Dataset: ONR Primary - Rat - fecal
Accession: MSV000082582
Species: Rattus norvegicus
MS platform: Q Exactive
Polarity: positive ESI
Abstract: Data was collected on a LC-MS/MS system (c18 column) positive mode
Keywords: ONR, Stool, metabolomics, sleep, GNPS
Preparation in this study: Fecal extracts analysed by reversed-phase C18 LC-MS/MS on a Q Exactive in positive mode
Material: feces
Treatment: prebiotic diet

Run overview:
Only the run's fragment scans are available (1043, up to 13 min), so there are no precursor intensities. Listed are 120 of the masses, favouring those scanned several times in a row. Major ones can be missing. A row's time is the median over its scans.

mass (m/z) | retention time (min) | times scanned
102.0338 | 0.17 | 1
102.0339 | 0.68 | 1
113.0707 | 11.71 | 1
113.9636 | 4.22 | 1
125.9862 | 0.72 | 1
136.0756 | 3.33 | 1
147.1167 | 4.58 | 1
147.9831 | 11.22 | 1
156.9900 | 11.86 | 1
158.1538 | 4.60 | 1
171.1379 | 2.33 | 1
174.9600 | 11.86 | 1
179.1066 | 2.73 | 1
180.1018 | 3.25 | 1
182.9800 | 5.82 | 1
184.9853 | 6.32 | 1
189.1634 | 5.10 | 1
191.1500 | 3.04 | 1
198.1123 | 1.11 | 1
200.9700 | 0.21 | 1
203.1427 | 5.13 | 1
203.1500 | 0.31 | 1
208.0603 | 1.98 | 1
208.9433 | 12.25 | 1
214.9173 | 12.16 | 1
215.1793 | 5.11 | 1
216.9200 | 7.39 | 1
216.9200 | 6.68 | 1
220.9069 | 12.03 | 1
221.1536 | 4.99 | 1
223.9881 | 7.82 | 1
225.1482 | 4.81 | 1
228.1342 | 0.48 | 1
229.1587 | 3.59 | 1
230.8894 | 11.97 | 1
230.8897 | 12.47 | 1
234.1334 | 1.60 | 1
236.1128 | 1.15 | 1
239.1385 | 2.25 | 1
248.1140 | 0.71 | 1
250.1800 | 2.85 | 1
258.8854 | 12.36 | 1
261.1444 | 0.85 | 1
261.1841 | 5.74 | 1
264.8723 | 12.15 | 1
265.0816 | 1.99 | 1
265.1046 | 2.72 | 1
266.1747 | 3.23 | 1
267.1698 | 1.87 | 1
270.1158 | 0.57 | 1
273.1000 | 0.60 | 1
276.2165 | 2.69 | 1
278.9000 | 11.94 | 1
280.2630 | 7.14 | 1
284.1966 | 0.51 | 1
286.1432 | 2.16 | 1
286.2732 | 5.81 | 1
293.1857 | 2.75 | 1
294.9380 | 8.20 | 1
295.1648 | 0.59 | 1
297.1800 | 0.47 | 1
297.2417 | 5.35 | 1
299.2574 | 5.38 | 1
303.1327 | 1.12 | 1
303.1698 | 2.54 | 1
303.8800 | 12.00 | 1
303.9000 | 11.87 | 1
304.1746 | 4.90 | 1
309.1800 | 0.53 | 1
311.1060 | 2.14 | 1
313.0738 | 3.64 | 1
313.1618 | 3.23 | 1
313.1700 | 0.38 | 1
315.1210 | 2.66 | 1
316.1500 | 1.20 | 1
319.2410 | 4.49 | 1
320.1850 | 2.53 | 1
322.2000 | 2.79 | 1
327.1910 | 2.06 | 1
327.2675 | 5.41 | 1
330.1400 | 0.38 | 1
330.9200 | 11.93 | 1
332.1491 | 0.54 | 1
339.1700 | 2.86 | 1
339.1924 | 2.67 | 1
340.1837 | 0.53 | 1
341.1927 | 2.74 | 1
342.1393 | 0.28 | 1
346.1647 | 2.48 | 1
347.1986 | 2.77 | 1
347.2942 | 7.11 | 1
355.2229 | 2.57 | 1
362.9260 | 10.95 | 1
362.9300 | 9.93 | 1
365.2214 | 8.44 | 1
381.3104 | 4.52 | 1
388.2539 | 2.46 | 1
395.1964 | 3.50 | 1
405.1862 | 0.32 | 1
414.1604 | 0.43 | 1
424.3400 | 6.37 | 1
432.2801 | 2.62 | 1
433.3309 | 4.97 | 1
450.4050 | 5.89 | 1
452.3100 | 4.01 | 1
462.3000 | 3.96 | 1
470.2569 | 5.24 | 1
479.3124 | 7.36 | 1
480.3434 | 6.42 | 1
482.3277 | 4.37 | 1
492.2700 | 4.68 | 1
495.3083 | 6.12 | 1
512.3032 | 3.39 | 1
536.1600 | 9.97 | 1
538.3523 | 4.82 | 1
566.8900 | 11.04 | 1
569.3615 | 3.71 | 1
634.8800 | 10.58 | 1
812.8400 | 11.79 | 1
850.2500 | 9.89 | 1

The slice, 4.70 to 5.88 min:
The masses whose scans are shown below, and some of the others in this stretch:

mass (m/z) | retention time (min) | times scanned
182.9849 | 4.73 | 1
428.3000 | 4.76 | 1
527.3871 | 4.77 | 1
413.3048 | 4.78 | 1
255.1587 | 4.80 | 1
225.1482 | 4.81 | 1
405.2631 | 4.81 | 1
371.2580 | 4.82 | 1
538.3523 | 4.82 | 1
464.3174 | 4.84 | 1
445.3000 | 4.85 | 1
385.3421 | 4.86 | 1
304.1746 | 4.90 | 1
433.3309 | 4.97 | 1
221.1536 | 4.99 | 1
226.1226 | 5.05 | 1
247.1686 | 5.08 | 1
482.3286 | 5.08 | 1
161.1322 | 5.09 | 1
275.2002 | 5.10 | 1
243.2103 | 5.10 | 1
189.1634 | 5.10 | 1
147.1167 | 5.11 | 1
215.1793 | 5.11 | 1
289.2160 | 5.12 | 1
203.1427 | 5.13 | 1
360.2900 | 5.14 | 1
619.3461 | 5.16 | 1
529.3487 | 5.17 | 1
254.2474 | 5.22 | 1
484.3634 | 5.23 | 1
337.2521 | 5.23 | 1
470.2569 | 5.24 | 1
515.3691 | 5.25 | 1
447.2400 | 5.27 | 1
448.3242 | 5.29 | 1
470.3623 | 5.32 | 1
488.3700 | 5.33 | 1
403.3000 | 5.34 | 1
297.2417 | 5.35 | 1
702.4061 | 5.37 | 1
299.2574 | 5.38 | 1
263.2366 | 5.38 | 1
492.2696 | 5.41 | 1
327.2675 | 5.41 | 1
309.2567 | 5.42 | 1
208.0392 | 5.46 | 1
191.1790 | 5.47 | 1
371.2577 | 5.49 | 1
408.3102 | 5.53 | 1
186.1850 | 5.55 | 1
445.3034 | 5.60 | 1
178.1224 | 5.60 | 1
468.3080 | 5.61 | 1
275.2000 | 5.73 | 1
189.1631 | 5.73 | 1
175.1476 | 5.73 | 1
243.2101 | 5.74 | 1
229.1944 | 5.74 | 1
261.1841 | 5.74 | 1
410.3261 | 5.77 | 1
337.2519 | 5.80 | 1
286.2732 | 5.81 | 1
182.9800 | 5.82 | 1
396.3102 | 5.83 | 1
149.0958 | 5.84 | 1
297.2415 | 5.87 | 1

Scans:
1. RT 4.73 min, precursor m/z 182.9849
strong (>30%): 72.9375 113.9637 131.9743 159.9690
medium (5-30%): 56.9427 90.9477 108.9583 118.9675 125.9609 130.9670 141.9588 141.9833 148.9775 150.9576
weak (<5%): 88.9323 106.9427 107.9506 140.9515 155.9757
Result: Reads as inorganic or metal-containing ion. (p = 0.80)

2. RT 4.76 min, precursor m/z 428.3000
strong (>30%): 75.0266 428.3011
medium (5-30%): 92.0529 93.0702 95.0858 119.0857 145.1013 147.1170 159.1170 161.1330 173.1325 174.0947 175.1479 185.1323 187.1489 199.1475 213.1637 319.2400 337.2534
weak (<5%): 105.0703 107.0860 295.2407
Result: Ion formula probably C27H42NOS+. (p = 0.51).
Candidates for C27H45NO3S [M+H-2H2O]+, with the chance of each: CSCCNC(=O)CCC(C)C1CCC2C3C=CC4CC(O)CCC4(C)C3CC(O)C12C (in silico), p=0.19 | other, p=0.81
Peak assignments: 75.0266 = C3H7S+ | 92.0529 = C3H10NS+ | 93.0702 = C7H9+ | 95.0858 = C7H11+ | 105.0703 = C8H9+ | 107.0860 = C8H11+ | 119.0857 = C9H11+ | 145.1013 = C11H13+ | 147.1170 = C11H15+ | 159.1170 = C12H15+ | 161.1330 = C12H17+ | 173.1325 = C13H17+ | 174.0947 = C8H16NOS+ | 175.1479 = C13H19+ | 185.1323 = C14H17+ | 187.1489 = C14H19+ | 199.1475 = C15H19+ | 213.1637 = C16H21+ | 337.2534 = C24H33O+ (C3H9NS lost) | 428.3011 = C27H42NOS+ (precursor)

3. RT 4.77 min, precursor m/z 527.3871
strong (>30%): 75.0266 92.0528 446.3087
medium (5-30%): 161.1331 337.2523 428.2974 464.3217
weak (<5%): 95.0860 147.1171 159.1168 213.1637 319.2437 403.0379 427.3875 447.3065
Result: Ion formula probably C29H55N2O4S+. (p = 0.75). Likely class: Steroids and steroid derivatives. This scan alone may not settle the call.
Peak assignments: 75.0266 = C3H7S+ | 92.0528 = C3H10NS+ | 95.0860 = C7H11+ | 147.1171 = C11H15+ | 161.1331 = C12H17+ | 337.2523 = C16H37N2O3S+ | 428.2974 = C27H42NOS+ | 446.3087 = C27H44NO2S+

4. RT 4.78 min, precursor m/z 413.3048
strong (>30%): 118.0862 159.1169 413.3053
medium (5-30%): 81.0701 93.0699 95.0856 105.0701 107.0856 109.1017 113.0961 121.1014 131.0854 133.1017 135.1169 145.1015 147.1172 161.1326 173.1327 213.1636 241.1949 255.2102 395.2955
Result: The ion is C27H41O3+. (p = 0.91).
Candidates, with the chance of each: Calcipotriol, C=C1C(=CC=C2CCCC3(C)C2CCC3C(C)C=CC(O)C2CC2)CC(O)CC1O as [M+H]+, p=0.07 | CC(CCC(O)C(C)C(=O)O)C1CCC2C3C(O)C=C4CC(O)CCC4(C)C3CCC12C as [M+H-2H2O]+, p=0.03 | other, p=0.90
Peak assignments: 81.0701 = C6H9+ | 93.0699 = C7H9+ | 95.0856 = C7H11+ | 105.0701 = C8H9+ | 107.0856 = C8H11+ | 109.1017 = C8H13+ | 113.0961 = C7H13O+ | 121.1014 = C9H13+ | 131.0854 = C10H11+ | 133.1017 = C10H13+ | 135.1169 = C10H15+ | 145.1015 = C11H13+ | 147.1172 = C11H15+ | 159.1169 = C12H15+ | 161.1326 = C12H17+ | 173.1327 = C13H17+ | 213.1636 = C16H21+ | 241.1949 = C18H25+ | 255.2102 = C19H27+ | 395.2955 = C27H39O2+ (H2O lost) | 413.3053 = C27H41O3+ (precursor)

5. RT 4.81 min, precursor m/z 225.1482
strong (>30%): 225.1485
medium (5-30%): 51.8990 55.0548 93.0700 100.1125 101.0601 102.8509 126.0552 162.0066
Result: Ion formula probably C13H21O3+. This spectrum alone may not be enough to confirm it.

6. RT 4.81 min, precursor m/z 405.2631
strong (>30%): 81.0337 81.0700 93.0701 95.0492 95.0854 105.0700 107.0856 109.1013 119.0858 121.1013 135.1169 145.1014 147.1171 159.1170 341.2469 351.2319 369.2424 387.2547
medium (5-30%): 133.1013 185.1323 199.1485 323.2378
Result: C24H37O5+; most likely C24H36O5 as [M+H]+. No structure assigned. (p = 0.90). Likely class: Steroids and steroid derivatives.
Candidates for C24H36O5 [M+H]+, with the chance of each: 6,7-diketolithocholic acid, CC(CCC(=O)O)C1CCC2C3C(=O)C(=O)C4CC(O)CCC4(C)C3CCC12C, p=0.05 | CC(CCC(=O)O)C1CCC2C3CCC4CC(O)C(=O)C(=O)C4(C)C3CCC12C, p=0.04 | 2beta,3beta-Dihydroxy-6-oxo-5alpha-chol-7-en-24-oic acid, CC(CCC(=O)O)C1CCC2C3=CC(=O)C4CC(O)C(O)CC4(C)C3CCC21C, p=0.04 | other, p=0.87
Peak assignments: 81.0337 = C5H5O+ | 81.0700 = C6H9+ | 93.0701 = C7H9+ | 95.0492 = C6H7O+ | 95.0854 = C7H11+ | 105.0700 = C8H9+ | 107.0856 = C8H11+ | 109.1013 = C8H13+ | 119.0858 = C9H11+ | 121.1013 = C9H13+ | 133.1013 = C10H13+ | 135.1169 = C10H15+ | 145.1014 = C11H13+ | 147.1171 = C11H15+ | 159.1170 = C12H15+ | 185.1323 = C14H17+ | 199.1485 = C15H19+ | 323.2378 = C23H31O+ | 341.2469 = C23H33O2+ (CH2O2 + H2O lost) | 351.2319 = C24H31O2+ (3 H2O lost) | 369.2424 = C24H33O3+ (2 H2O lost)

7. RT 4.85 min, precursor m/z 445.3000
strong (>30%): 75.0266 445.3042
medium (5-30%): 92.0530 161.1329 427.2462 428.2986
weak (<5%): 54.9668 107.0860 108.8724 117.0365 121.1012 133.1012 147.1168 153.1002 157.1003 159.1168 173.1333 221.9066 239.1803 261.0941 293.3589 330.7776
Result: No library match. Formula: undetermined. Small ions: 161.1329 C12H17+, 159.1168 C12H15+, 147.1168 C11H15+, 133.1012 C10H13+, 121.1012 C9H13+, 107.0860 C8H11+.

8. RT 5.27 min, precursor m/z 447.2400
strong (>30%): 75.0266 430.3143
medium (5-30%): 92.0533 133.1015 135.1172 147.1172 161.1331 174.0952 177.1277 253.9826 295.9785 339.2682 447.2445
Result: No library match. Formula: undetermined. Small ions: 161.1331 C12H17+, 147.1172 C11H15+, 135.1172 C10H15+, 133.1015 C10H13+.

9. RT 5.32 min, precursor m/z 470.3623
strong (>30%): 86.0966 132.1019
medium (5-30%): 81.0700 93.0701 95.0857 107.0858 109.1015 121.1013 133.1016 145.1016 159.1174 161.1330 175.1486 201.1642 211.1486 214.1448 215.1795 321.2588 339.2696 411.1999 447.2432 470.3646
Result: The ion is C30H48NO3+. (p = 0.99). Likely class: Steroids and steroid derivatives.
Peak assignments: 81.0700 = C6H9+ | 86.0966 = C5H12N+ | 93.0701 = C7H9+ | 95.0857 = C7H11+ | 107.0858 = C8H11+ | 109.1015 = C8H13+ | 121.1013 = C9H13+ | 132.1019 = C6H14NO2+ | 133.1016 = C10H13+ | 145.1016 = C11H13+ | 159.1174 = C12H15+ | 161.1330 = C12H17+ | 175.1486 = C13H19+ | 201.1642 = C15H21+ | 211.1486 = C16H19+ | 214.1448 = C11H20NO3+ | 215.1795 = C16H23+ | 321.2588 = C24H33+ | 339.2696 = C24H35O+ | 470.3646 = C30H48NO3+ (precursor)

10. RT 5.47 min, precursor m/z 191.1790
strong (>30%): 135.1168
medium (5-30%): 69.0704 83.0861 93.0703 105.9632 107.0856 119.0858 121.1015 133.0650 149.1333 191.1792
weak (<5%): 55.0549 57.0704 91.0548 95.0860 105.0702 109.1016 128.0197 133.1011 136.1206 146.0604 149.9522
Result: The ion is C14H23+. (p = 1.00).
Peak assignments: 57.0704 = C4H9+ | 69.0704 = C5H9+ | 83.0861 = C6H11+ | 93.0703 = C7H9+ (C7H14 lost) | 107.0856 = C8H11+ (C6H12 lost) | 109.1016 = C8H13+ (C6H10 lost) | 119.0858 = C9H11+ (C5H12 lost) | 121.1015 = C9H13+ (C5H10 lost) | 135.1168 = C10H15+ (C4H8 lost) | 149.1333 = C11H17+ (C3H6 lost) | 191.1792 = C14H23+ (precursor)

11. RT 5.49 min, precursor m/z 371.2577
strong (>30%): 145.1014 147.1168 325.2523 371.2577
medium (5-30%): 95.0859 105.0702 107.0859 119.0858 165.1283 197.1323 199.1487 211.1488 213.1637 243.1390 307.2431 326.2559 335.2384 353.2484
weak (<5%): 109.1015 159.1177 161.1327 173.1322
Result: The ion is C24H35O3+. (p = 1.00).
Peak assignments: 95.0859 = C7H11+ | 105.0702 = C8H9+ | 107.0859 = C8H11+ | 109.1015 = C8H13+ | 119.0858 = C9H11+ | 145.1014 = C11H13+ | 147.1168 = C11H15+ | 165.1283 = C11H17O+ | 173.1322 = C13H17+ | 197.1323 = C15H17+ | 199.1487 = C15H19+ | 211.1488 = C16H19+ | 213.1637 = C16H21+ | 243.1390 = C16H19O2+ | 307.2431 = C23H31+ (CH2O2 + H2O lost) | 325.2523 = C23H33O+ (CH2O2 lost) | 353.2484 = C24H33O2+ (H2O lost) | 371.2577 = C24H35O3+ (precursor)

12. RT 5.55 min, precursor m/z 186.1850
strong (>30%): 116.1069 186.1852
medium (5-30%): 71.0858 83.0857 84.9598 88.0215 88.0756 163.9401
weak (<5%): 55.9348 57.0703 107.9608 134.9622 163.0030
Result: C11H24NO+; most likely C11H23NO as [M+H]+. No structure assigned. (p = 0.97).
Candidates for C11H23NO [M+H]+, with the chance of each: CCC(C)CNC(=O)C(C)C(C)C (in silico), p=0.12 | N-[(2S)-2-methylbutyl]hexanamide, CCCCCC(=O)NCC(C)CC, p=0.08 | 3-methyl-N-(2-methylbutyl)pentanamide, CCC(C)CNC(=O)CC(C)CC, p=0.08 | N-pentylhexanamide, CCCCCNC(=O)CCCCC, p=0.07 | other, p=0.65
Peak assignments: 57.0703 = C4H9+ | 71.0858 = C5H11+ | 83.0857 = C6H11+ | 88.0756 = C4H10NO+ (C7H14 lost) | 116.1069 = C6H14NO+ (C5H10 lost) | 186.1852 = C11H24NO+ (precursor)

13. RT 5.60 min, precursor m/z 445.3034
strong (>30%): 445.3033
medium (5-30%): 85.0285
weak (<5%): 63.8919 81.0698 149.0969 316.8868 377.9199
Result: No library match. Formula: undetermined. Small ions: 85.0285 C4H5O2+, 81.0698 C6H9+.

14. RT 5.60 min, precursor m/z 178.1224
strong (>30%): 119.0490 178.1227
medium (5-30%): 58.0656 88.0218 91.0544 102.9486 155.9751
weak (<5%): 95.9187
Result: The ion is C11H16NO+. (p = 1.00).
Candidates for C11H16NO [M]+, with the chance of each: trimethyl(phenacyl)azanium, C[N+](C)(C)CC(=O)c1ccccc1, p=0.23 | (3-formylphenyl)methyl-trimethylazanium, C[N+](C)(C)Cc1cccc(C=O)c1, p=0.18 | (2-formylphenyl)methyl-trimethylazanium, C[N+](C)(C)Cc1ccccc1C=O, p=0.17 | (4-formylphenyl)methyl-trimethylazanium, C[N+](C)(C)Cc1ccc(C=O)cc1, p=0.04 | other, p=0.38
Peak assignments: 58.0656 = C3H8N+ | 91.0544 = C7H7+ (C4H9NO lost) | 119.0490 = C8H7O+ (C3H9N lost) | 178.1227 = C11H16NO+ (precursor)

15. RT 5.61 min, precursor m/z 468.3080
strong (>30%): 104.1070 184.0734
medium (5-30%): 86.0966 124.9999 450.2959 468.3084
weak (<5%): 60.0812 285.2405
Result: lysophosphatidylcholine; LPC 14:0; C22H46NO7P; [M+H]+.
Peak assignments: 60.0812 = C3H10N+ | 86.0966 = C5H12N+ | 104.1070 = C5H14NO+ | 124.9999 = C2H6O4P+ | 184.0734 = C5H15NO4P+ | 468.3084 = C22H47NO7P+ (precursor)

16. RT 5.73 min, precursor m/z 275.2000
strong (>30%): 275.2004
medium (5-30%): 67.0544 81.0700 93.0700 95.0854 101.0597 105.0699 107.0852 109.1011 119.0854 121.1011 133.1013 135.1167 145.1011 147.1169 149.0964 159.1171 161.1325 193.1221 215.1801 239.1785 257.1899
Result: The ion is C18H27O2+. (p = 1.00). Likely class: Fatty Acyls.
Peak assignments: 67.0544 = C5H7+ | 81.0700 = C6H9+ | 93.0700 = C7H9+ | 95.0854 = C7H11+ | 101.0597 = C5H9O2+ | 105.0699 = C8H9+ | 107.0852 = C8H11+ | 109.1011 = C8H13+ | 119.0854 = C9H11+ | 121.1011 = C9H13+ | 133.1013 = C10H13+ | 135.1167 = C10H15+ | 145.1011 = C11H13+ | 147.1169 = C11H15+ | 149.0964 = C10H13O+ | 159.1171 = C12H15+ | 161.1325 = C12H17+ | 193.1221 = C12H17O2+ (C6H10 lost) | 215.1801 = C16H23+ (C2H4O2 lost) | 239.1785 = C18H23+ (2 H2O lost) | 257.1899 = C18H25O+ (H2O lost) | 275.2004 = C18H27O2+ (precursor)

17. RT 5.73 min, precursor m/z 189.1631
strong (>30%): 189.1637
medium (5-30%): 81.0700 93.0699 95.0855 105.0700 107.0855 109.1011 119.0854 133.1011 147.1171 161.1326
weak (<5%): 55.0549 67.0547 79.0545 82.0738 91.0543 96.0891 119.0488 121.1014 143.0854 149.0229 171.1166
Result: The ion is C14H21+. (p = 1.00).
Peak assignments: 67.0547 = C5H7+ | 79.0545 = C6H7+ | 81.0700 = C6H9+ | 91.0543 = C7H7+ (C7H14 lost) | 93.0699 = C7H9+ (C7H12 lost) | 95.0855 = C7H11+ (C7H10 lost) | 105.0700 = C8H9+ (C6H12 lost) | 107.0855 = C8H11+ (C6H10 lost) | 109.1011 = C8H13+ (C6H8 lost) | 119.0854 = C9H11+ (C5H10 lost) | 121.1014 = C9H13+ (C5H8 lost) | 133.1011 = C10H13+ (C4H8 lost) | 147.1171 = C11H15+ (C3H6 lost) | 161.1326 = C12H17+ (C2H4 lost) | 189.1637 = C14H21+ (precursor)

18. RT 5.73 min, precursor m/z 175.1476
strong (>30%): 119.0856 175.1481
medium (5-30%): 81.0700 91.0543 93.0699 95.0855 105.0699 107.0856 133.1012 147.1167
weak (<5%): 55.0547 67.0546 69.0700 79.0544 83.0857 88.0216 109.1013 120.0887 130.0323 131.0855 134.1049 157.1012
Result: The ion is C13H19+. (p = 1.00).
Peak assignments: 67.0546 = C5H7+ | 79.0544 = C6H7+ (C7H12 lost) | 81.0700 = C6H9+ (C7H10 lost) | 91.0543 = C7H7+ (C6H12 lost) | 93.0699 = C7H9+ (C6H10 lost) | 95.0855 = C7H11+ (C6H8 lost) | 105.0699 = C8H9+ (C5H10 lost) | 107.0856 = C8H11+ (C5H8 lost) | 109.1013 = C8H13+ (C5H6 lost) | 119.0856 = C9H11+ (C4H8 lost) | 133.1012 = C10H13+ (C3H6 lost) | 147.1167 = C11H15+ (C2H4 lost) | 175.1481 = C13H19+ (precursor)

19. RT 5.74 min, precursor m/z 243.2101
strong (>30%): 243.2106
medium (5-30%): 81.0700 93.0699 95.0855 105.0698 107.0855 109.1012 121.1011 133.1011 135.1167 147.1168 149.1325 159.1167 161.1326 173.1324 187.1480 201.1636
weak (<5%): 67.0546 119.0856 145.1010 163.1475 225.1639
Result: The ion is C18H27+. (p = 1.00).
Peak assignments: 67.0546 = C5H7+ | 81.0700 = C6H9+ | 93.0699 = C7H9+ | 95.0855 = C7H11+ | 105.0698 = C8H9+ | 107.0855 = C8H11+ | 109.1012 = C8H13+ | 119.0856 = C9H11+ | 121.1011 = C9H13+ | 133.1011 = C10H13+ | 135.1167 = C10H15+ | 145.1010 = C11H13+ (C7H14 lost) | 147.1168 = C11H15+ (C7H12 lost) | 149.1325 = C11H17+ (C7H10 lost) | 159.1167 = C12H15+ (C6H12 lost) | 161.1326 = C12H17+ (C6H10 lost) | 163.1475 = C12H19+ (C6H8 lost) | 173.1324 = C13H17+ (C5H10 lost) | 187.1480 = C14H19+ (C4H8 lost) | 201.1636 = C15H21+ (C3H6 lost) | 243.2106 = C18H27+ (precursor)

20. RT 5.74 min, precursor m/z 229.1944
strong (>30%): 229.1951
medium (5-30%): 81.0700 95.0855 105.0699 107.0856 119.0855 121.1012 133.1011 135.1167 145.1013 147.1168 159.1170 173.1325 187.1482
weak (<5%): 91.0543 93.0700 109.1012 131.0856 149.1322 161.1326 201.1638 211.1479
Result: The ion is C17H25+. (p = 0.99).
Peak assignments: 81.0700 = C6H9+ | 91.0543 = C7H7+ | 93.0700 = C7H9+ | 95.0855 = C7H11+ | 105.0699 = C8H9+ | 107.0856 = C8H11+ | 109.1012 = C8H13+ | 119.0855 = C9H11+ | 121.1012 = C9H13+ | 131.0856 = C10H11+ (C7H14 lost) | 133.1011 = C10H13+ (C7H12 lost) | 135.1167 = C10H15+ (C7H10 lost) | 145.1013 = C11H13+ (C6H12 lost) | 147.1168 = C11H15+ (C6H10 lost) | 149.1322 = C11H17+ (C6H8 lost) | 159.1170 = C12H15+ (C5H10 lost) | 161.1326 = C12H17+ (C5H8 lost) | 173.1325 = C13H17+ (C4H8 lost) | 187.1482 = C14H19+ (C3H6 lost) | 201.1638 = C15H21+ (C2H4 lost) | 229.1951 = C17H25+ (precursor)

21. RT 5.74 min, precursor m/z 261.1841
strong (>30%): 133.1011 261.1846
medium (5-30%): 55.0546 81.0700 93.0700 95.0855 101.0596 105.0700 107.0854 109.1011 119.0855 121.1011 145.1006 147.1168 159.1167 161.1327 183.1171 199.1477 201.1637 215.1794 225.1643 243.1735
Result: The ion is C17H25O2+. (p = 1.00).
Peak assignments: 55.0546 = C4H7+ | 81.0700 = C6H9+ | 93.0700 = C7H9+ | 95.0855 = C7H11+ | 101.0596 = C5H9O2+ | 105.0700 = C8H9+ | 107.0854 = C8H11+ | 109.1011 = C8H13+ | 119.0855 = C9H11+ | 121.1011 = C9H13+ | 133.1011 = C10H13+ | 145.1006 = C11H13+ | 147.1168 = C11H15+ | 159.1167 = C12H15+ | 161.1327 = C12H17+ | 183.1171 = C14H15+ | 199.1477 = C15H19+ (C2H6O2 lost) | 201.1637 = C15H21+ (C2H4O2 lost) | 215.1794 = C16H23+ (CH2O2 lost) | 225.1643 = C17H21+ (2 H2O lost) | 243.1735 = C17H23O+ (H2O lost) | 261.1846 = C17H25O2+ (precursor)

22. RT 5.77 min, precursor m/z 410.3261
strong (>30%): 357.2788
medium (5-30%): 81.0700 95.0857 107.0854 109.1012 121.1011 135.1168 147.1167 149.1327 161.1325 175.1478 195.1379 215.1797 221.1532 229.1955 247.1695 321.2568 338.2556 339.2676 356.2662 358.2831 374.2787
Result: [M+NH4]+ of C24H40O4. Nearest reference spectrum Deoxycholic acid, CC(CCC(=O)O)C1CCC2C3CCC4CC(O)CCC4(C)C3CC(O)C12C; the fit is partial, so an isomer is as likely. The spectrum does not separate it from ChenoDeoxyCholic acid (CC(CCC(=O)O)C1CCC2C3C(O)CC4CC(O)CCC4(C)C3CCC12C). Compound class: Lipids and lipid-like molecules > Steroids and steroid derivatives.
Peak assignments: 81.0700 = C6H9+ | 95.0857 = C7H11+ | 107.0854 = C8H11+ | 109.1012 = C8H13+ | 121.1011 = C9H13+ | 135.1168 = C10H15+ | 147.1167 = C11H15+ | 149.1327 = C11H17+ | 161.1325 = C12H17+ | 175.1478 = C13H19+ | 195.1379 = C12H19O2+ | 215.1797 = C16H23+ | 221.1532 = C14H21O2+ | 321.2568 = C24H33+ | 339.2676 = C24H35O+ | 357.2788 = C24H37O2+ (2 H2O + NH3 lost)

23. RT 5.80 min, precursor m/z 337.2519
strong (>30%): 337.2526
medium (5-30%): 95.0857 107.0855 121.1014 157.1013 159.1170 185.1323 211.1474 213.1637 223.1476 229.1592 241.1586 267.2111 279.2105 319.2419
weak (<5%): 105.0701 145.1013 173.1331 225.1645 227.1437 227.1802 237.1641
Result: The ion is C24H33O+. (p = 0.99).
Peak assignments: 95.0857 = C7H11+ | 105.0701 = C8H9+ | 107.0855 = C8H11+ | 121.1014 = C9H13+ | 145.1013 = C11H13+ | 157.1013 = C12H13+ | 159.1170 = C12H15+ | 173.1331 = C13H17+ | 185.1323 = C14H17+ | 211.1474 = C16H19+ | 213.1637 = C16H21+ | 223.1476 = C17H19+ | 225.1645 = C17H21+ | 227.1437 = C16H19O+ | 227.1802 = C17H23+ | 229.1592 = C16H21O+ | 237.1641 = C18H21+ | 241.1586 = C17H21O+ (C7H12 lost) | 267.2111 = C20H27+ (C4H6O lost) | 279.2105 = C21H27+ (C3H6O lost) | 319.2419 = C24H31+ (H2O lost) | 337.2526 = C24H33O+ (precursor)

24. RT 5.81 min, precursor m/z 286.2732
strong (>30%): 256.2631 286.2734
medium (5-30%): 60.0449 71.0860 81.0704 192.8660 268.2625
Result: The ion is C17H36NO2+. (p = 0.98).
Candidates for C17H35NO2 [M+H]+, with the chance of each: 3-dehydro-15-methylhexadecasphinganine, CC(C)CCCCCCCCCCCC(=O)C(N)CO, p=0.10 | other, p=0.90
Peak assignments: 60.0449 = C2H6NO+ | 71.0860 = C5H11+ | 81.0704 = C6H9+ | 256.2631 = C16H34NO+ (CH2O lost) | 268.2625 = C17H34NO+ (H2O lost) | 286.2734 = C17H36NO2+ (precursor)

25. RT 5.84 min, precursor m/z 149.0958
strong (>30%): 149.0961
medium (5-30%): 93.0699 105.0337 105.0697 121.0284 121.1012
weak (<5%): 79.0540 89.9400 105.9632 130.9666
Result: The ion is C10H13O+. (p = 1.00).
Candidates for C10H12O [M+H]+, with the chance of each: Mesitaldehyde, Cc1cc(C)c(C=O)c(C)c1, p=0.09 | Cuminaldehyde, CC(C)c1ccc(C=O)cc1, p=0.03 | 2,4,5-trimethylbenzaldehyde, Cc1cc(C)c(C=O)cc1C, p=0.03 | other, p=0.85
Peak assignments: 79.0540 = C6H7+ (C4H6O lost) | 93.0699 = C7H9+ (C3H4O lost) | 105.0337 = C7H5O+ (C3H8 lost) | 105.0697 = C8H9+ (C2H4O lost) | 121.1012 = C9H13+ (CO lost) | 149.0961 = C10H13O+ (precursor)

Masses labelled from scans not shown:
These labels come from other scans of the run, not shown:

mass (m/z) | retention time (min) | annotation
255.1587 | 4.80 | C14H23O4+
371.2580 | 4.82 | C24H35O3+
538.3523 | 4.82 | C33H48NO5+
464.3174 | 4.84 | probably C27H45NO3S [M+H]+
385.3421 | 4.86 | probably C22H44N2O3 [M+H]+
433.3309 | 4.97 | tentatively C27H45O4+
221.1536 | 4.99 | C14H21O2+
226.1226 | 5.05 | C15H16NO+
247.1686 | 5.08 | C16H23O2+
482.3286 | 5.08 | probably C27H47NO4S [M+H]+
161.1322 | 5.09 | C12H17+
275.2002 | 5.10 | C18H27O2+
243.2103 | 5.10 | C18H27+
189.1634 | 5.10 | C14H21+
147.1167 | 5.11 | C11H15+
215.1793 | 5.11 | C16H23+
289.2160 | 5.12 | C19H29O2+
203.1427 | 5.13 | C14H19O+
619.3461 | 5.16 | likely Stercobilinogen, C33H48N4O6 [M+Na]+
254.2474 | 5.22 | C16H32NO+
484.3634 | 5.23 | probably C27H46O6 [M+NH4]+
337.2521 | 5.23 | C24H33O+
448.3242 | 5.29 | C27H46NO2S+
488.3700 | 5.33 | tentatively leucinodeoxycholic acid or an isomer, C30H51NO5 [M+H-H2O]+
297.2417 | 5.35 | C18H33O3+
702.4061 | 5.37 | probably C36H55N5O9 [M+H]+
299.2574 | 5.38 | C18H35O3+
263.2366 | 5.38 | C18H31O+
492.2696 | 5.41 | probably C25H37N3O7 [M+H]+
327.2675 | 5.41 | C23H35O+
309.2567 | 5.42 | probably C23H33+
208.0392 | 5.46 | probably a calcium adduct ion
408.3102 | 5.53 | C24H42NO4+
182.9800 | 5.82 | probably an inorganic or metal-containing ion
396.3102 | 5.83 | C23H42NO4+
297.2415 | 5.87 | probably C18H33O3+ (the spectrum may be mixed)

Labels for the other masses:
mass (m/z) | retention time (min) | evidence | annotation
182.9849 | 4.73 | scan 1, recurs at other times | probably an inorganic or metal-containing ion (perhaps background, or a peak's tail)
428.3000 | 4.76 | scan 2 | tentatively C27H42NOS+
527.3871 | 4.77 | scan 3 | tentatively C29H55N2O4S+
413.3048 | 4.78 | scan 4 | C27H41O3+
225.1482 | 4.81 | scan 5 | tentatively C13H21O3+
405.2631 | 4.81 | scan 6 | probably C24H36O5 [M+H]+
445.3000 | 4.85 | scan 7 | unknown
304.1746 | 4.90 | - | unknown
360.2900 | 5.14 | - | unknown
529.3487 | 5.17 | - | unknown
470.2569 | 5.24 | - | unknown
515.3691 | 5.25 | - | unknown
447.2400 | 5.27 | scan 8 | unknown
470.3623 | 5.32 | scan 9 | C30H48NO3+
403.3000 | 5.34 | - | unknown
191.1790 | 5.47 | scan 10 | C14H23+
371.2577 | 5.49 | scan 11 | C24H35O3+
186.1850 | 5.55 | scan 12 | probably C11H23NO [M+H]+
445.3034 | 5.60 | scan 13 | unknown
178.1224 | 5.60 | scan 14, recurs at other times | C11H16NO+ (perhaps background, or a peak's tail)
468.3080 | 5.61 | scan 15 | LPC 14:0, C22H46NO7P [M+H]+
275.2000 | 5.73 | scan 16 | C18H27O2+
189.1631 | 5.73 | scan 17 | C14H21+
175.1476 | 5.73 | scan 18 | C13H19+
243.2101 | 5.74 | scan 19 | C18H27+
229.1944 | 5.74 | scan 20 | C17H25+
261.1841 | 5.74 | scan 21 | C17H25O2+
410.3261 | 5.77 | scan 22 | tentatively Deoxycholic acid or an isomer, C24H40O4 [M+NH4]+
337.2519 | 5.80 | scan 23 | C24H33O+
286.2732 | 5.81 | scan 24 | C17H36NO2+
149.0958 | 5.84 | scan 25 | C10H13O+